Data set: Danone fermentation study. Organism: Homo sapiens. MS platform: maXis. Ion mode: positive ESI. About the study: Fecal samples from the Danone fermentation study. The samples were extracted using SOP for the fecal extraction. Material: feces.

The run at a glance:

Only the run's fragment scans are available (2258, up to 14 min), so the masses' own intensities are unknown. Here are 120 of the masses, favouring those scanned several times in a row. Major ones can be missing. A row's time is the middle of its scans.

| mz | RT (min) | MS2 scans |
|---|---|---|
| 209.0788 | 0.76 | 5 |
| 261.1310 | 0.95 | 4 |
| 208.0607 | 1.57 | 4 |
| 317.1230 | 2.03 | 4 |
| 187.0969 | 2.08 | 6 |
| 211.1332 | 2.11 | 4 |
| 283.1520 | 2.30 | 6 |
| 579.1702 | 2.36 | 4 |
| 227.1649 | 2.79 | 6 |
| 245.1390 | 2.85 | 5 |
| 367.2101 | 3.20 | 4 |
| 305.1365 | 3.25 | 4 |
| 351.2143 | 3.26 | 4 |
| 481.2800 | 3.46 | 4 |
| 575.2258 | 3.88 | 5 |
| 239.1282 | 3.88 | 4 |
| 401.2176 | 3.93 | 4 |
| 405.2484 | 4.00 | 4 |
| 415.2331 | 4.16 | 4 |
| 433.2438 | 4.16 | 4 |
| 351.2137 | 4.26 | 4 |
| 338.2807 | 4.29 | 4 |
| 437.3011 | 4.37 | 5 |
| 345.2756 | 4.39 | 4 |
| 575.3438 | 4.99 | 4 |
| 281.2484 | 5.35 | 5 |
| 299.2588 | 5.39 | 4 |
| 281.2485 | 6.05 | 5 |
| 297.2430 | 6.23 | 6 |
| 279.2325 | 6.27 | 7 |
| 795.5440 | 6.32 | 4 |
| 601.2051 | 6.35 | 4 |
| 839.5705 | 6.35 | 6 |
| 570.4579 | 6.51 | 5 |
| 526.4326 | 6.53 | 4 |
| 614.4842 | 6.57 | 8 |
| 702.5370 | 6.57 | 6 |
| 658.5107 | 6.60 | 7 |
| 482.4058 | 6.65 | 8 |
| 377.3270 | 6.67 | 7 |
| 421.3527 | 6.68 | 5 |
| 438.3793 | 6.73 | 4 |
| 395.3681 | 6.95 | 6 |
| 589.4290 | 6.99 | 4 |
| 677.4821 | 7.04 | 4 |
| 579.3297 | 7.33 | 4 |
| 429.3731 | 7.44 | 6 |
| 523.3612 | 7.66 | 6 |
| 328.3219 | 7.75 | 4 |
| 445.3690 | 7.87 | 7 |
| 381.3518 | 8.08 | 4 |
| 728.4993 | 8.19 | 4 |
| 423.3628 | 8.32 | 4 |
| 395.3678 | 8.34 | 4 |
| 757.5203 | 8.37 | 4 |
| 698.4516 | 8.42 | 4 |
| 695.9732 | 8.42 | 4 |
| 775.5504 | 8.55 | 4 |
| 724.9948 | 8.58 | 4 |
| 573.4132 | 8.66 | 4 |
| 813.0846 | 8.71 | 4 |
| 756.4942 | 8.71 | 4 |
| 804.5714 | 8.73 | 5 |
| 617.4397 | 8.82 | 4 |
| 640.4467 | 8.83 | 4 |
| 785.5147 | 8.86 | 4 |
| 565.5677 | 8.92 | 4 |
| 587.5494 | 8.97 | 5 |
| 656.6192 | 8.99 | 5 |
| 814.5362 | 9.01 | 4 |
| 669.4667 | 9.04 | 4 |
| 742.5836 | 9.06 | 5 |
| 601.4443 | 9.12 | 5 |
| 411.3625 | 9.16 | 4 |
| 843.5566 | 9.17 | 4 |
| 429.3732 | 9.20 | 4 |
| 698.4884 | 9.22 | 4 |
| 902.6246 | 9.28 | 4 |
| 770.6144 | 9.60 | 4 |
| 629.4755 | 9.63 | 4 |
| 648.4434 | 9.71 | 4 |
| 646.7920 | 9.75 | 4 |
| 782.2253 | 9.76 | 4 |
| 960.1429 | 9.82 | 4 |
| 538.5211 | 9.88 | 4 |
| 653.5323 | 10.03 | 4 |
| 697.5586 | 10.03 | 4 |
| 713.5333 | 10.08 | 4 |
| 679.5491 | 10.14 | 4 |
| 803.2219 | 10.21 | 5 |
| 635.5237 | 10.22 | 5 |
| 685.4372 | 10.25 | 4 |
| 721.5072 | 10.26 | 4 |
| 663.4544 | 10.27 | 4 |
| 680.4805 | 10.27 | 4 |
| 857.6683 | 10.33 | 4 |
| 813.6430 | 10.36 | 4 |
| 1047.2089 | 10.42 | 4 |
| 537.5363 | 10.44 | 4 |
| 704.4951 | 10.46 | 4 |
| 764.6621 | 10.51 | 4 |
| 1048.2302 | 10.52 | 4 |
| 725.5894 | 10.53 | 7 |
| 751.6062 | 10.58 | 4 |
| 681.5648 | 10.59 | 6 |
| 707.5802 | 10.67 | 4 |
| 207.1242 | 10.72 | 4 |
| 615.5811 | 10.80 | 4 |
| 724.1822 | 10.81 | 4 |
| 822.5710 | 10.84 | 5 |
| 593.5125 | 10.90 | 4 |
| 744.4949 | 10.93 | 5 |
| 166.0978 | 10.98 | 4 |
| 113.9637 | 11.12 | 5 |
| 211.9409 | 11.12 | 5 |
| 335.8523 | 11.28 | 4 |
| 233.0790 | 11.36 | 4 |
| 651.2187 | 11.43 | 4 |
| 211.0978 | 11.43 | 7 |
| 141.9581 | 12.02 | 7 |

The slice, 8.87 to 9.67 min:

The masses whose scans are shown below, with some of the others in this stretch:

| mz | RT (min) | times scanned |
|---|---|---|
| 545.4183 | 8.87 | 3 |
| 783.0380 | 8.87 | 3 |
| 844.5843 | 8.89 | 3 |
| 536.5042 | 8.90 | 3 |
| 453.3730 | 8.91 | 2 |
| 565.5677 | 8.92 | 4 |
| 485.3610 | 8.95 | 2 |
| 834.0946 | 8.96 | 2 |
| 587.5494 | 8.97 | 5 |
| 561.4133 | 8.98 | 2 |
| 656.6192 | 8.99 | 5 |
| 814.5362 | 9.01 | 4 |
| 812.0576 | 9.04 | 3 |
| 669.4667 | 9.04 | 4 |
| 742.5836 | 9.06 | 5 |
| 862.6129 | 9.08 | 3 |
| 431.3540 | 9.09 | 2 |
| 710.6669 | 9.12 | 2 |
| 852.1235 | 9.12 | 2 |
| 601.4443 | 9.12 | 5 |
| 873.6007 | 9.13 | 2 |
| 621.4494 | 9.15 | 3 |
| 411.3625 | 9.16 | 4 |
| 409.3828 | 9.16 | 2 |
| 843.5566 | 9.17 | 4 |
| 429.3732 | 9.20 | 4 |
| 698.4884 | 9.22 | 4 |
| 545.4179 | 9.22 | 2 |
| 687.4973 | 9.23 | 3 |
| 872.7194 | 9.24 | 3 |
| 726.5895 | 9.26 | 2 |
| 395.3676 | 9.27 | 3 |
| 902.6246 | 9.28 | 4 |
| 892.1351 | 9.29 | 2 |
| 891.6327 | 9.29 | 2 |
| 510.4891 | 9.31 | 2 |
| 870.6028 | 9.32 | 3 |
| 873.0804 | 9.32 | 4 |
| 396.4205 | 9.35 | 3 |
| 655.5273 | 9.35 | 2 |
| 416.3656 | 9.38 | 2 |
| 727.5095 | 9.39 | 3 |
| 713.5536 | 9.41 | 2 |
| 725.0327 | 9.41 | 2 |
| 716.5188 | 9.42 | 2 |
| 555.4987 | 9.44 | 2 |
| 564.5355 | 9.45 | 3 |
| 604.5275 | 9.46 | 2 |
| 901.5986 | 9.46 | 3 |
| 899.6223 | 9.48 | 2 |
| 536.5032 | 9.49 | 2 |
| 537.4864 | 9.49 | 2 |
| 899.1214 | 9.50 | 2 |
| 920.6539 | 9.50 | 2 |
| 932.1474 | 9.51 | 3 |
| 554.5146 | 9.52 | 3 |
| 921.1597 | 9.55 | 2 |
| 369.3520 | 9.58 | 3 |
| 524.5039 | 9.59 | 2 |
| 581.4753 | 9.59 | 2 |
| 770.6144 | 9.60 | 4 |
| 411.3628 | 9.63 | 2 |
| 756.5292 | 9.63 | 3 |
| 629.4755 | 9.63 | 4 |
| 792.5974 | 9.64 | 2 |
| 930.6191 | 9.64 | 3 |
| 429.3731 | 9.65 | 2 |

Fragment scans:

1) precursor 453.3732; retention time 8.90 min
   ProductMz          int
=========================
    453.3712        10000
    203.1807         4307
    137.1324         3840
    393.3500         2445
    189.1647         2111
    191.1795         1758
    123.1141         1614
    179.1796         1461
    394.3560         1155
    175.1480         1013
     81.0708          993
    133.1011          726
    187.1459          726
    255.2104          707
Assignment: The ion is C31H49O2+.
Peak assignments: m/z 81.0708 C6H9+; m/z 133.1011 C10H13+; m/z 137.1324 C10H17+; m/z 175.1480 C13H19+; m/z 179.1796 C13H23+; m/z 189.1647 C14H21+; m/z 191.1795 C14H23+; m/z 203.1807 C15H23+; m/z 255.2104 C19H27+

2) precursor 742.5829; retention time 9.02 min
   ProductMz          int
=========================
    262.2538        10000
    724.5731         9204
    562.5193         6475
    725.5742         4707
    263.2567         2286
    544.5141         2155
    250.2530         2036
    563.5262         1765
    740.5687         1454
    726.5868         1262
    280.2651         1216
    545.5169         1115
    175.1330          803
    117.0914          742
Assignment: C42H80NO9+; most likely C42H79NO9 as [M+H]+. No structure assigned. Class: Sphingolipids.
Peak assignments: m/z 117.0914 C6H13O2+; m/z 175.1330 C9H19O3+; m/z 250.2530 C17H32N+; m/z 262.2538 C18H32N+; m/z 280.2651 C18H34NO+; m/z 545.5169 C33H69O5+; m/z 562.5193 C36H68NO3+; m/z 724.5731 C42H78NO8+ (loss of H2O)

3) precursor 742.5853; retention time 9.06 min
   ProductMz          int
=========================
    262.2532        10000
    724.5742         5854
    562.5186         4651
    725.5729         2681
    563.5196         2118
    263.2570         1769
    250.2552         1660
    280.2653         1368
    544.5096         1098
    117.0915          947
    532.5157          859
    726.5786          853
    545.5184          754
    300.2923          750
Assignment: C42H80NO9+; most likely C42H79NO9 as [M+H]+. No structure assigned. Class: Sphingolipids.
Peak assignments: m/z 117.0915 C6H13O2+; m/z 262.2532 C18H32N+; m/z 280.2653 C18H34NO+; m/z 544.5096 C36H66NO2+; m/z 562.5186 C36H68NO3+; m/z 724.5742 C42H78NO8+ (loss of H2O)

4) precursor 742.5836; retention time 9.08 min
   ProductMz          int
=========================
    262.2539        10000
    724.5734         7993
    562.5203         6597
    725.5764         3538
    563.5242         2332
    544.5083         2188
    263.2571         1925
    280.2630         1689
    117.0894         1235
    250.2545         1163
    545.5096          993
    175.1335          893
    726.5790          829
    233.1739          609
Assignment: C42H80NO9+; most likely C42H79NO9 as [M+H]+. No structure assigned. Class: Sphingolipids.
Peak assignments: m/z 175.1335 C9H19O3+; m/z 250.2545 C17H32N+; m/z 262.2539 C18H32N+; m/z 280.2630 C18H34NO+; m/z 544.5083 C36H66NO2+; m/z 562.5203 C36H68NO3+; m/z 724.5734 C42H78NO8+ (loss of H2O)

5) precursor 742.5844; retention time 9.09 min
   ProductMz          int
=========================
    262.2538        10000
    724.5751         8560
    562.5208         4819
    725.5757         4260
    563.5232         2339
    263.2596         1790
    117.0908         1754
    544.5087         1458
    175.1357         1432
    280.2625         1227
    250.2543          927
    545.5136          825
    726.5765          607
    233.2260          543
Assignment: C42H80NO9+; most likely C42H79NO9 as [M+H]+. No structure assigned. Class: Sphingolipids.
Peak assignments: m/z 117.0908 C6H13O2+; m/z 175.1357 C12H17N+•; m/z 233.2260 C17H29+; m/z 250.2543 C17H32N+; m/z 262.2538 C18H32N+; m/z 544.5087 C36H66NO2+; m/z 545.5136 C33H69O5+; m/z 562.5208 C36H68NO3+; m/z 724.5751 C42H78NO8+ (loss of H2O)

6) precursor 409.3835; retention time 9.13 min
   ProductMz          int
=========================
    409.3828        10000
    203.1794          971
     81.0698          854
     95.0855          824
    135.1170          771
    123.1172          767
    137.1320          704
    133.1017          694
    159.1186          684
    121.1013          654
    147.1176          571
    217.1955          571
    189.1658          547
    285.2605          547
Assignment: The ion is C30H49+.
Peak assignments: m/z 81.0698 C6H9+; m/z 95.0855 C7H11+; m/z 121.1013 C9H13+; m/z 123.1172 C9H15+; m/z 133.1017 C10H13+; m/z 135.1170 C10H15+; m/z 137.1320 C10H17+; m/z 147.1176 C11H15+; m/z 203.1794 C15H23+; m/z 217.1955 C16H25+; m/z 409.3828 C30H49+ (precursor)

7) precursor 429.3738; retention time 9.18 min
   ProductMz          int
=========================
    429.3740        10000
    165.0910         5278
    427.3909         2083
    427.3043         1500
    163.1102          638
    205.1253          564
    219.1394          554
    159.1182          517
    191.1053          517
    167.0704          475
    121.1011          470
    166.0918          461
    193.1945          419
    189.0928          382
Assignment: The ion is C29H49O2+.
Peak assignments: m/z 121.1011 C9H13+; m/z 165.0910 C10H13O2+; m/z 193.1945 C14H25+; m/z 219.1394 C14H19O2+; m/z 429.3740 C29H49O2+ (precursor)

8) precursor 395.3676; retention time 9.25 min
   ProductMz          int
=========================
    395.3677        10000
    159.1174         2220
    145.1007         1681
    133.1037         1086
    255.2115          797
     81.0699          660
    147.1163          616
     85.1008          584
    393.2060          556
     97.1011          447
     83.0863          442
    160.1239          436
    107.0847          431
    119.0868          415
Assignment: The ion is C29H47+. Class: Steroids and steroid derivatives.
Peak assignments: m/z 81.0699 C6H9+; m/z 83.0863 C6H11+; m/z 85.1008 C6H13+; m/z 97.1011 C7H13+; m/z 107.0847 C8H11+; m/z 145.1007 C11H13+; m/z 147.1163 C11H15+; m/z 159.1174 C12H15+; m/z 255.2115 C19H27+; m/z 395.3677 C29H47+ (precursor)

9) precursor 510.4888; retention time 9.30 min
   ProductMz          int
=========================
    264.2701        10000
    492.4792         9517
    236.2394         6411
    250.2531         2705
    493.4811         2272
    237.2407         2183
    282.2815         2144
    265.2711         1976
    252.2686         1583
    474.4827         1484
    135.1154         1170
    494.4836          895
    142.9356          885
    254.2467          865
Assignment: [M+H]+ of Cer 32:1;O2, C32H63NO3 (rule-based lipid annotation).
Peak assignments: m/z 250.2531 C17H32N+; m/z 252.2686 C17H34N+; m/z 264.2701 C18H34N+; m/z 492.4792 C32H62NO2+ (loss of H2O)

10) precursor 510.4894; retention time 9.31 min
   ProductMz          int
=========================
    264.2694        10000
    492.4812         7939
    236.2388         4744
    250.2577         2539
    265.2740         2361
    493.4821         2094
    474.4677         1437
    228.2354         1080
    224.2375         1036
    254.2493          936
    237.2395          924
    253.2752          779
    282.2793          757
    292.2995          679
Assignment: [M+H]+ of Cer 32:1;O2, C32H63NO3 (rule-based lipid annotation).
Peak assignments: m/z 224.2375 C15H30N+; m/z 236.2388 C16H30N+; m/z 254.2493 C16H32NO+; m/z 264.2694 C18H34N+; m/z 282.2793 C18H36NO+; m/z 292.2995 C20H38N+; m/z 474.4677 C32H60NO+ (loss of 2 H2O)

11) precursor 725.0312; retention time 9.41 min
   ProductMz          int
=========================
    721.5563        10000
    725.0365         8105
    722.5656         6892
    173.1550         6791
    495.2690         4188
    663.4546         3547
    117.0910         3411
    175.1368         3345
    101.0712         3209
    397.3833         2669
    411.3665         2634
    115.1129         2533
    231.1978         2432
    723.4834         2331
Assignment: By mass alone: 101.0712 C4H9N2O+.

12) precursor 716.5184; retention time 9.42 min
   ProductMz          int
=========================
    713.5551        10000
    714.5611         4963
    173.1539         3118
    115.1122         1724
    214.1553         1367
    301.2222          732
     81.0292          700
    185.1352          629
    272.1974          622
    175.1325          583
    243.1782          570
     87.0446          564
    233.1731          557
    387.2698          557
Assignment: By mass alone: 115.1122 C7H15O+, 87.0446 C4H7O2+.

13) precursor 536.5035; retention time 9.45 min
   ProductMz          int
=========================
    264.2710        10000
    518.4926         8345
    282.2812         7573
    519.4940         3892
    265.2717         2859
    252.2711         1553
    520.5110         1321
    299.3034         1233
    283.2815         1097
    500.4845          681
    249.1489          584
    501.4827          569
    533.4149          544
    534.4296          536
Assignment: Lipid: Cer 18:1;O2/16:1 (C34H65NO3, [M+H]+).
Peak assignments: m/z 282.2812 C18H36NO+; m/z 500.4845 C34H62NO+ (loss of 2 H2O); m/z 518.4926 C34H64NO2+ (loss of H2O)

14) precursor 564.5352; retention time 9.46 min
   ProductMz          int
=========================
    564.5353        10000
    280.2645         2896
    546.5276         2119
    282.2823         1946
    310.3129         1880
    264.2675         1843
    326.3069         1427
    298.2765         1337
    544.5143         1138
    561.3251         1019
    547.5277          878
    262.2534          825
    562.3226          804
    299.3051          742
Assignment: The ion is C36H70NO3+. This scan alone may not settle the call.

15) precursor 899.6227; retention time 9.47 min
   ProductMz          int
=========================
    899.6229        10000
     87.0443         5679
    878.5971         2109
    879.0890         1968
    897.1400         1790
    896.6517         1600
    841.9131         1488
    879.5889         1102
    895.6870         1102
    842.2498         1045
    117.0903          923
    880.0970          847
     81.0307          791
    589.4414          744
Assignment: By mass alone: 87.0443 C4H7O2+.

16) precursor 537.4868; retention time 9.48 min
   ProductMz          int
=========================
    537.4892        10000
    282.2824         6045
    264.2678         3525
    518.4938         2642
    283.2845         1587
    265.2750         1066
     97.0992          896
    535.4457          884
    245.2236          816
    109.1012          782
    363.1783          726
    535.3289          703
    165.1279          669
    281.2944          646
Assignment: Best ion formula, uncertain: C34H65O4+. Another ion of the same compound would help confirm this. Some main peaks are unassigned, so the spectrum may be mixed.

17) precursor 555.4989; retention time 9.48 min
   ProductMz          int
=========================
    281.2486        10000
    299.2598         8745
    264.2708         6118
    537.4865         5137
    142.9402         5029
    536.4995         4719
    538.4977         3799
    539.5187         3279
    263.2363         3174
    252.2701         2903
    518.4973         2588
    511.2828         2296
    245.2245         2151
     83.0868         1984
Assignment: The ion is C34H67O5+. Some main peaks are unassigned, so the spectrum may be mixed.

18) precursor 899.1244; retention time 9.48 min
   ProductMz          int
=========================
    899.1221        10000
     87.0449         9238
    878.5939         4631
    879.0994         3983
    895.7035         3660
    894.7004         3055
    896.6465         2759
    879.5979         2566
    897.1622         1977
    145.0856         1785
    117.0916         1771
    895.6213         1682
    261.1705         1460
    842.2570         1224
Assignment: By mass alone: 117.0916 C6H13O2+, 87.0449 C4H7O2+.

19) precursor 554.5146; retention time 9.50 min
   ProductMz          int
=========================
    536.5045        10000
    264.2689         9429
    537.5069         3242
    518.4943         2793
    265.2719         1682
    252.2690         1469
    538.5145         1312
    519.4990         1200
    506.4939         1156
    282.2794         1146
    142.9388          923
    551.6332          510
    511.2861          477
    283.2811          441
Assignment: C34H68NO4+; most likely C34H67NO4 as [M+H]+. No structure assigned. Class: Organooxygen compounds.
Peak assignments: m/z 252.2690 C17H34N+; m/z 264.2689 C18H34N+; m/z 282.2794 C18H36NO+; m/z 506.4939 C33H64NO2+ (loss of CH4O2); m/z 518.4943 C34H64NO2+ (loss of 2 H2O); m/z 536.5045 C34H66NO3+ (loss of H2O)

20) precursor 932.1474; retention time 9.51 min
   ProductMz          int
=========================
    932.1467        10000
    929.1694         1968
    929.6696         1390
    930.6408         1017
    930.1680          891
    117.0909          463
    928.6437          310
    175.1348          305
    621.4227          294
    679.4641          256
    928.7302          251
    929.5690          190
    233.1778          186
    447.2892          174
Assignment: No annotation.

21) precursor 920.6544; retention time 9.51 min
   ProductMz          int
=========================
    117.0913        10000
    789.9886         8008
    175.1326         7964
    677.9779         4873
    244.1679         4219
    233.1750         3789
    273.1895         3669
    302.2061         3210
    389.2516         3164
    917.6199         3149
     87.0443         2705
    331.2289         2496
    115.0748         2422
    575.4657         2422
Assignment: By mass alone: 117.0913 C6H13O2+, 87.0443 C4H7O2+.

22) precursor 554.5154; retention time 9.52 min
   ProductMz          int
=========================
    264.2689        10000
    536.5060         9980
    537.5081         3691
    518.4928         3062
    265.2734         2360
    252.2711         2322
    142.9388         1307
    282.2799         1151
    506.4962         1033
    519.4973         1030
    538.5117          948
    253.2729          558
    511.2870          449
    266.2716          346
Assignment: A weak lead: Cer 34:1;O3, C34H67NO4, [M+H]+. This scan alone may not settle the call.
Peak assignments: m/z 264.2689 C18H34N+; m/z 282.2799 C18H36NO+; m/z 506.4962 C33H64NO2+ (loss of CH4O2); m/z 518.4928 C34H64NO2+ (loss of 2 H2O); m/z 536.5060 C34H66NO3+ (loss of H2O)

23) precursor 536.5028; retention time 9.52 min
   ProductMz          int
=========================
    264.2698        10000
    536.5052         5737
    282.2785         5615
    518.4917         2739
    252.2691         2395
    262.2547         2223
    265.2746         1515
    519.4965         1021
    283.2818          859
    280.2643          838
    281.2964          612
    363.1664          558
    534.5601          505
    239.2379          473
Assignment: Elutes with scan 22, and the two masses fit one molecule, C34H67NO4, as [M+H]+ there and [M+H-H2O]+ here. From this scan alone: Level 3: Cer 18:1;O2/16:1 | C34H65NO3 | [M+H]+.
Peak assignments: m/z 239.2379 C16H31O+; m/z 252.2691 C17H34N+; m/z 262.2547 C18H32N+; m/z 264.2698 C18H34N+; m/z 280.2643 C18H34NO+; m/z 282.2785 C18H36NO+; m/z 518.4917 C34H64NO2+ (loss of H2O); m/z 536.5052 C34H66NO3+ (precursor)

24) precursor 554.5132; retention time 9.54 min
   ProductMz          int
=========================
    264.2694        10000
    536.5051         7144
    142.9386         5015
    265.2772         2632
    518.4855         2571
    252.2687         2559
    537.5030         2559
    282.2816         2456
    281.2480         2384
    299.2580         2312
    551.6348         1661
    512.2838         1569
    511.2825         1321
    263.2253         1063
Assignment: Probably Cer 34:1;O3, C34H67NO4, as [M+H]+.
Peak assignments: m/z 252.2687 C17H34N+; m/z 263.2253 C17H29NO+•; m/z 264.2694 C18H34N+; m/z 281.2480 C18H33O2+; m/z 299.2580 C18H35O3+; m/z 536.5051 C34H66NO3+ (loss of H2O)

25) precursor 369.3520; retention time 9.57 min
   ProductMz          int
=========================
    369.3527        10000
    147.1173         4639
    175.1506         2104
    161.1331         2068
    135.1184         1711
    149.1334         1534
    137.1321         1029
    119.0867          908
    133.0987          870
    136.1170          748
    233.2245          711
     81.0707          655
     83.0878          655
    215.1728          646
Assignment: The ion is C27H45+. Class: Steroids and steroid derivatives.
Possible structures (probability): CC(C)CCCC(C)C1CCC2C3C=CC4=CCCCC4(C)C3CCC12C as [M+H]+ (7%); CC(C)=CCCC(C)C1CCC2C3CC=C4CCCCC4(C)C3CCC12C as [M+H]+ (6%); Cholesterol, CC(C)CCCC(C)C1CCC2C3CC=C4CC(O)CCC4(C)C3CCC12C as [M+H-H2O]+ (5%); CC(C)CCCC(C)C1CCC2C3C(O)CC4=CCCCC4(C)C3CCC12C as [M+H-H2O]+ (4%); something else (78%)
Peak assignments: m/z 81.0707 C6H9+; m/z 119.0867 C9H11+; m/z 137.1321 C10H17+; m/z 147.1173 C11H15+; m/z 149.1334 C11H17+; m/z 161.1331 C12H17+; m/z 369.3527 C27H45+ (precursor)

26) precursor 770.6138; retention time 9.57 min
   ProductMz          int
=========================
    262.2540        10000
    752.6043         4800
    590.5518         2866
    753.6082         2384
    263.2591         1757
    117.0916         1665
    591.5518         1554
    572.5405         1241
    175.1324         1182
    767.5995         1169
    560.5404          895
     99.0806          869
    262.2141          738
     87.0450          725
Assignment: C44H84NO9+; most likely C44H83NO9 as [M+H]+. No structure assigned. Class: Sphingolipids.
Peak assignments: m/z 87.0450 C4H7O2+; m/z 99.0806 C6H11O+; m/z 117.0916 C6H13O2+; m/z 175.1324 C9H19O3+; m/z 262.2540 C18H32N+; m/z 560.5404 C37H70NO2+; m/z 572.5405 C38H70NO2+; m/z 590.5518 C38H72NO3+; m/z 591.5518 C42H71O+; m/z 752.6043 C44H82NO8+ (loss of H2O)

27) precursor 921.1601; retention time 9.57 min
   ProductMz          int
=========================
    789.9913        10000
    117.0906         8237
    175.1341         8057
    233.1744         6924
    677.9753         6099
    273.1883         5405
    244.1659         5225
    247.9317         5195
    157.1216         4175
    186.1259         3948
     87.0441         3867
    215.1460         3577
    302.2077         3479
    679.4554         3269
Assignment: By mass alone: 87.0441 C4H7O2+.

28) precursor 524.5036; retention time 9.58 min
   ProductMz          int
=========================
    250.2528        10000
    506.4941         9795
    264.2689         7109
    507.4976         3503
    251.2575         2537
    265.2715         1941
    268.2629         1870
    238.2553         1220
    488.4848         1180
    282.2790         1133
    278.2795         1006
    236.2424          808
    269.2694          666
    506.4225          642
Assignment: Cer 33:1;O2, C33H65NO3, [M+H]+; ceramide by its class-specific fragments. Only the total of carbons and double bonds is known.
Peak assignments: m/z 250.2528 C17H32N+; m/z 264.2689 C18H34N+; m/z 268.2629 C17H34NO+; m/z 282.2790 C18H36NO+; m/z 488.4848 C33H62NO+ (loss of 2 H2O); m/z 506.4941 C33H64NO2+ (loss of H2O)

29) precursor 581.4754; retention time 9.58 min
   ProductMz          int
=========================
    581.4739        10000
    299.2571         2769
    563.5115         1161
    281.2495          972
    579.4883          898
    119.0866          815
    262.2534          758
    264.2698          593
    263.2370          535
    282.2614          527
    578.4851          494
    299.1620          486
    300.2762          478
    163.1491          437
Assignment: By mass alone: 163.1491 C12H19+, 119.0866 C9H11+.

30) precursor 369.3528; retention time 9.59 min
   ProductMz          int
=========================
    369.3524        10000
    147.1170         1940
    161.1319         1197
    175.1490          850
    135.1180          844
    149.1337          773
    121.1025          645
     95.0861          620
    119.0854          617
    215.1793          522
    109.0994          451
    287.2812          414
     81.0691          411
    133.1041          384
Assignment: The ion is C27H45+. This scan alone may not settle the call.
Peak assignments: m/z 81.0691 C6H9+; m/z 95.0861 C7H11+; m/z 119.0854 C9H11+; m/z 135.1180 C10H15+; m/z 147.1170 C11H15+; m/z 149.1337 C11H17+; m/z 161.1319 C12H17+; m/z 175.1490 C13H19+; m/z 215.1793 C16H23+; m/z 369.3524 C27H45+ (precursor)

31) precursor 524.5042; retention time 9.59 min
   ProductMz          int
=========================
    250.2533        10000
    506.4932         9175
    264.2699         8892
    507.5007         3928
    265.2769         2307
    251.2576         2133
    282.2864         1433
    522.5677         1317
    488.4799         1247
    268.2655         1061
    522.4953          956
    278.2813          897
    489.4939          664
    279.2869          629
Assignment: C33H66NO3+; most likely C33H65NO3 as [M+H]+. No structure assigned. Class: Sphingolipids.
Peak assignments: m/z 250.2533 C17H32N+; m/z 264.2699 C18H34N+; m/z 506.4932 C33H64NO2+ (loss of H2O)

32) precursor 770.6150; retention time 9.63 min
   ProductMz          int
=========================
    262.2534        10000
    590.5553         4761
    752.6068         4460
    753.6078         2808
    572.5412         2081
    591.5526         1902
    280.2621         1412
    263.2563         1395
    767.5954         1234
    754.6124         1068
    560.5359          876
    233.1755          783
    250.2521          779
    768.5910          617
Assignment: C44H84NO9+; most likely C44H83NO9 as [M+H]+. No structure assigned. Class: Sphingolipids.
Peak assignments: m/z 233.1755 C12H25O4+; m/z 250.2521 C17H32N+; m/z 262.2534 C18H32N+; m/z 572.5412 C38H70NO2+; m/z 591.5526 C42H71O+; m/z 752.6068 C44H82NO8+ (loss of H2O)

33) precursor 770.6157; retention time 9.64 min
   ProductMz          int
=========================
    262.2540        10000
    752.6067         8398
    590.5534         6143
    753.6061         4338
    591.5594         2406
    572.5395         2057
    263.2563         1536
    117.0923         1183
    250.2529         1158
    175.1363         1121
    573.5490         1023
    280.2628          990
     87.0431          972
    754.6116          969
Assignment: Lipid HexCer 38:2;O3 (C44H83NO9, [M+H]+); chains and positions are not fixed.
Peak assignments: m/z 175.1363 C12H17N+•; m/z 250.2529 C17H32N+; m/z 262.2540 C18H32N+; m/z 280.2628 C18H34NO+; m/z 572.5395 C38H70NO2+; m/z 590.5534 C38H72NO3+; m/z 752.6067 C44H82NO8+ (loss of H2O)

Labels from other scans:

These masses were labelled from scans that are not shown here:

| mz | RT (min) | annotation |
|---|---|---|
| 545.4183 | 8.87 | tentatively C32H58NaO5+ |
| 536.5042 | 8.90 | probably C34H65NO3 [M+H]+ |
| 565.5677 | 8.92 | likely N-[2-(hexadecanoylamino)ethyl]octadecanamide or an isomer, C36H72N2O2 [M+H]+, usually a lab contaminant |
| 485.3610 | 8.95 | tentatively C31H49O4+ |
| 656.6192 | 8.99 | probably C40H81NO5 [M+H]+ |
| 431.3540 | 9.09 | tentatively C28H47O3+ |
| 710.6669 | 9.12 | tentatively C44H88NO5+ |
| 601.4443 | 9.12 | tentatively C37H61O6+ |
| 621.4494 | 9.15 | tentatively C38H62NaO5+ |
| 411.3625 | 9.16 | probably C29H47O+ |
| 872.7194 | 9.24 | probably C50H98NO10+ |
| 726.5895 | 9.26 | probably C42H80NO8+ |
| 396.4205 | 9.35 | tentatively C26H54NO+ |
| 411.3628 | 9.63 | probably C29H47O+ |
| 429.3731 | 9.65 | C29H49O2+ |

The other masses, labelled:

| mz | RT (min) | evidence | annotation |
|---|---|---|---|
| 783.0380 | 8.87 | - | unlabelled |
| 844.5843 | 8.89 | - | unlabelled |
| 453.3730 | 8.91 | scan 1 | C31H49O2+ |
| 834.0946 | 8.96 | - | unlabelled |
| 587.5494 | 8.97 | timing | probably [M+Na]+ of the molecule that gives 565.5677 (likely N-[2-(hexadecanoylamino)ethyl]octadecanamide or an isomer), usually a lab contaminant |
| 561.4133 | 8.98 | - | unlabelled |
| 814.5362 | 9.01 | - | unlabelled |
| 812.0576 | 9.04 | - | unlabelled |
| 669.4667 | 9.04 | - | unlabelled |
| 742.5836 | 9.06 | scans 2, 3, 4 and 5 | probably C42H79NO9 [M+H]+ |
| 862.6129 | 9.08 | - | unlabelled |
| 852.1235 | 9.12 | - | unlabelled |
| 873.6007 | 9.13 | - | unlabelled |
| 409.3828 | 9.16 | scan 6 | C30H49+ |
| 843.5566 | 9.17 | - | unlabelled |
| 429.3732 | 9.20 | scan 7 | C29H49O2+ |
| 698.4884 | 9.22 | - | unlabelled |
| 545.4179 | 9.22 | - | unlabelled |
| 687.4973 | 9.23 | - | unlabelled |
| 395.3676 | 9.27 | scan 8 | C29H47+ |
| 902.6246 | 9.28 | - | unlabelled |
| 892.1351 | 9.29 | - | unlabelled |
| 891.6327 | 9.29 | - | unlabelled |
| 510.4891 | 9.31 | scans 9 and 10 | Cer 32:1;O2, C32H63NO3 [M+H]+ |
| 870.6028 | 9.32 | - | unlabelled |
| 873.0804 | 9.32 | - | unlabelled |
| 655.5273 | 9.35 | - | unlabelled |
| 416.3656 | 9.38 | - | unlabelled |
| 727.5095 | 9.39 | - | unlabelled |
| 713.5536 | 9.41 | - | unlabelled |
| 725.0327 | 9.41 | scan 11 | unlabelled |
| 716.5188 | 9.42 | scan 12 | unlabelled |
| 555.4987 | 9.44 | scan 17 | probably C34H67O5+ (the spectrum may be mixed) |
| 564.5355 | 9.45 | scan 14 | probably C36H70NO3+ |
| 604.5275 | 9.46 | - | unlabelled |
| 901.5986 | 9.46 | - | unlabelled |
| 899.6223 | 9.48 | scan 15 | unlabelled |
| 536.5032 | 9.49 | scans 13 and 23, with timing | Cer 18:1;O2/16:1, C34H65NO3 [M+H]+, though it may just be [M+H-H2O]+ of the molecule that gives 554.5146 (likely Cer 34:1;O3) |
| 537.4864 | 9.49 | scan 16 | tentatively C34H65O4+ (the spectrum may be mixed) |
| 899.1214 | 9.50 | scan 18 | unlabelled |
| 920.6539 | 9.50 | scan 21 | unlabelled |
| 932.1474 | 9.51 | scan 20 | unlabelled |
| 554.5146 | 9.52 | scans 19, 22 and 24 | likely Cer 34:1;O3, C34H67NO4 [M+H]+ |
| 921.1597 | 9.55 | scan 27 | unlabelled |
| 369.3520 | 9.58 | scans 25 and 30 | C27H45+ |
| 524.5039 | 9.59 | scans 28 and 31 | Cer 33:1;O2, C33H65NO3 [M+H]+ |
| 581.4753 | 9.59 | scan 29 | unlabelled |
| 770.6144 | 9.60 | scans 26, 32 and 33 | HexCer 38:2;O3, C44H83NO9 [M+H]+ |
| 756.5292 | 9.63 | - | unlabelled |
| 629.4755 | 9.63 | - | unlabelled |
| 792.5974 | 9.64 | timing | probably [M+Na]+ of the molecule that gives 770.6144 (HexCer 38:2;O3) |
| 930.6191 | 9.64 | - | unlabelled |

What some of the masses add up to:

- At 8.92 min, 2 masses probably come from one molecule, likely N-[2-(hexadecanoylamino)ethyl]octadecanamide or an isomer (C36H72N2O2), usually a lab contaminant: 565.5677 [M+H]+ and 587.5494 [M+Na]+.
- At 9.60 min, 2 masses probably come from one molecule, HexCer 38:2;O3 (C44H83NO9): 770.6144 [M+H]+ and 792.5974 [M+Na]+.